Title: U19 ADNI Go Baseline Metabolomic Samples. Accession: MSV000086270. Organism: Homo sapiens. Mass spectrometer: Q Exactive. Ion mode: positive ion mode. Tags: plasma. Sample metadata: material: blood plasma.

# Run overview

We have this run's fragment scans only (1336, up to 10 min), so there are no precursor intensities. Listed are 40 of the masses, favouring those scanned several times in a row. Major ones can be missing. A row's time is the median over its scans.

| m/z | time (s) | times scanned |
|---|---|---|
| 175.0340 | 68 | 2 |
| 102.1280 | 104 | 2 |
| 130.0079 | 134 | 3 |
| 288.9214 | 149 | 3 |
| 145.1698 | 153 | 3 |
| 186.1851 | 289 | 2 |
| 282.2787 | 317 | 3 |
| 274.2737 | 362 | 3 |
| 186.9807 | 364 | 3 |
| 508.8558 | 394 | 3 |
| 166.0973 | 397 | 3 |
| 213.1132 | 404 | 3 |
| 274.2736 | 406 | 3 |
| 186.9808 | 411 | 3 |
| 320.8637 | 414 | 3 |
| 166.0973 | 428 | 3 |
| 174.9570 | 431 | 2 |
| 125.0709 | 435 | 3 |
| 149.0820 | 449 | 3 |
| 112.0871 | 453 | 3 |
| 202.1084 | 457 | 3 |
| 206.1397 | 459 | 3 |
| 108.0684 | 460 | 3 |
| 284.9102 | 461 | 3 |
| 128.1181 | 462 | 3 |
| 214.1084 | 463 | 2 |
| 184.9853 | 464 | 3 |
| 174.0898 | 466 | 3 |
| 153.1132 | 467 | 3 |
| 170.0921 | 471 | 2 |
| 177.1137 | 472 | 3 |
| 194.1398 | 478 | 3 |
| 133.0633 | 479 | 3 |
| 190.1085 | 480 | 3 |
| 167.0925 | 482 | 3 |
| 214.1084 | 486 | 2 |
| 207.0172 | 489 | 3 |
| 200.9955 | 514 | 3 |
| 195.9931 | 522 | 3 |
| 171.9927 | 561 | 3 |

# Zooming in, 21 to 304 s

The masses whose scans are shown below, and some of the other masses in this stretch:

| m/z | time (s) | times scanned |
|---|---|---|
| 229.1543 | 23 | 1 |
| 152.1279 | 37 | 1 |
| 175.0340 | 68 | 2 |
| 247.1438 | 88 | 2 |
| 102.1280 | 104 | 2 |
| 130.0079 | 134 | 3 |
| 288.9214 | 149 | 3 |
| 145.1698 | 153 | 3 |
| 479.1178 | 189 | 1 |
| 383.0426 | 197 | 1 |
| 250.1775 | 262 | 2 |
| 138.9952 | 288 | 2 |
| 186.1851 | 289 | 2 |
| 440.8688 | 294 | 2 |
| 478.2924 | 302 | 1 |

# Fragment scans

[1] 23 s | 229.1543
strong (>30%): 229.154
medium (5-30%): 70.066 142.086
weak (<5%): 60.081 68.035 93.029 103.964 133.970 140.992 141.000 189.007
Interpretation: The ion is C11H21N2O3+. Confidence 0.96. Likely class: Carboxylic acids and derivatives.
Ranked candidates:
  0.10 Tmap, CC(C(=O)N1CCCC1C(=O)[O-])[N+](C)(C)C as [M]+
  0.03 C[N+](C)(C)CCC(=O)N1CCCC1C(=O)O as [M]+ (in silico)
  0.87 not listed
Peak assignments:
  m/z 60.081 C3H10N+
  m/z 70.066 C4H8N+
  m/z 142.086 C7H12NO2+ loss of C4H9NO
  m/z 229.154 C11H21N2O3+ (precursor)

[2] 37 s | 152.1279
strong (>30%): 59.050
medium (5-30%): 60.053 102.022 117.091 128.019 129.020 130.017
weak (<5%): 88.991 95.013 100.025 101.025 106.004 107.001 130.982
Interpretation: Ion C6H18NO3+, likely [M+NH4]+ of C6H14O3; structure open. Confidence 0.93. Likely class: Organooxygen compounds.
Ranked candidates for C6H14O3 [M+NH4]+:
  0.11 poly(propylene glycol) macromolecule, CC(O)COC(C)CO
  0.07 1,1'-oxydi-2-propanol, CC(O)COCC(C)O
  0.82 not listed
Peak assignments:
  m/z 59.050 C3H7O+
  m/z 117.091 C6H13O2+ loss of H2O + NH3

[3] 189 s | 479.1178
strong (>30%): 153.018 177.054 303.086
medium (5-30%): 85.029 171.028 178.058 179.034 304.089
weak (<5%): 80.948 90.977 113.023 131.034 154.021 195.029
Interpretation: The ion is C22H23O12+. Confidence 1.00. Likely class: Flavonoids.
Peak assignments:
  m/z 85.029 C4H5O2+
  m/z 153.018 C7H5O4+
  m/z 171.028 C7H7O5+
  m/z 177.054 C10H9O3+
  m/z 179.034 C9H7O4+
  m/z 195.029 C9H7O5+
  m/z 303.086 C16H15O6+

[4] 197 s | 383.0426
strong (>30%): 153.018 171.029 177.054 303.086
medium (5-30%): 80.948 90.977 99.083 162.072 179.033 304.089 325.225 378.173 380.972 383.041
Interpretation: Ion C16H15O9S+, likely [M+H]+ of C16H14O9S; structure open. Confidence 0.98.
Ranked candidates for C16H14O9S [M+H]+:
  0.08 hesperetin 3'-O-sulfate, COc1ccc(C2CC(=O)c3c(O)cc(O)cc3O2)cc1OS(=O)(=O)O
  0.03 Hesperetin 5-sulfate, COc1ccc(C2CC(=O)c3c(cc(O)cc3OS(=O)(=O)O)O2)cc1O
  0.03 COc1ccc(C=CC(=O)c2c(O)cc(O)cc2O)cc1OS(=O)(=O)O
  0.86 not listed
Peak assignments:
  m/z 153.018 C7H5O4+
  m/z 171.029 C7H7O5+
  m/z 177.054 C10H9O3+
  m/z 179.033 C9H7O4+
  m/z 303.086 C16H15O6+ loss of SO3
  m/z 383.041 C16H15O9S+ (precursor)

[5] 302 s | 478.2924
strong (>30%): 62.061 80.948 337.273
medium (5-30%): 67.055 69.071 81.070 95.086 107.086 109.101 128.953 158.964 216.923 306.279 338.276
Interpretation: lysophosphatidylethanolamine; LPE 18:2; C23H44NO7P; [M+H]+.
Peak assignments:
  m/z 62.061 C2H8NO+
  m/z 67.055 C5H7+
  m/z 69.071 C5H9+
  m/z 81.070 C6H9+
  m/z 95.086 C7H11+
  m/z 107.086 C8H11+
  m/z 109.101 C8H13+
  m/z 306.279 C20H36NO+
  m/z 337.273 C21H37O3+

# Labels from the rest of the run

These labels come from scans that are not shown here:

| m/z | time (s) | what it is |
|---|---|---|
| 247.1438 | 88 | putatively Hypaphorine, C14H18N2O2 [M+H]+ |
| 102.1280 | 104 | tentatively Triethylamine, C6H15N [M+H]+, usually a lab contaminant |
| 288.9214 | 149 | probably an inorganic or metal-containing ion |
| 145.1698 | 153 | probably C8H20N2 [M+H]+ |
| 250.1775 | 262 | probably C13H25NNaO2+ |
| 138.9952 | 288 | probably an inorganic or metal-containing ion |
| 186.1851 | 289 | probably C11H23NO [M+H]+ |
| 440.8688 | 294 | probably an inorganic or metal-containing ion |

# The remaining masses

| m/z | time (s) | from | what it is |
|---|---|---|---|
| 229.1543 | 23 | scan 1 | C11H21N2O3+ |
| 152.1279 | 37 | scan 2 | probably C6H14O3 [M+NH4]+ |
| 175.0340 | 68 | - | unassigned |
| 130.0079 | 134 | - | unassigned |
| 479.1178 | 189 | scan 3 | C22H23O12+ |
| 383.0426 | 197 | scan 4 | probably C16H14O9S [M+H]+ |
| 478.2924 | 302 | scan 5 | LPE 18:2, C23H44NO7P [M+H]+ |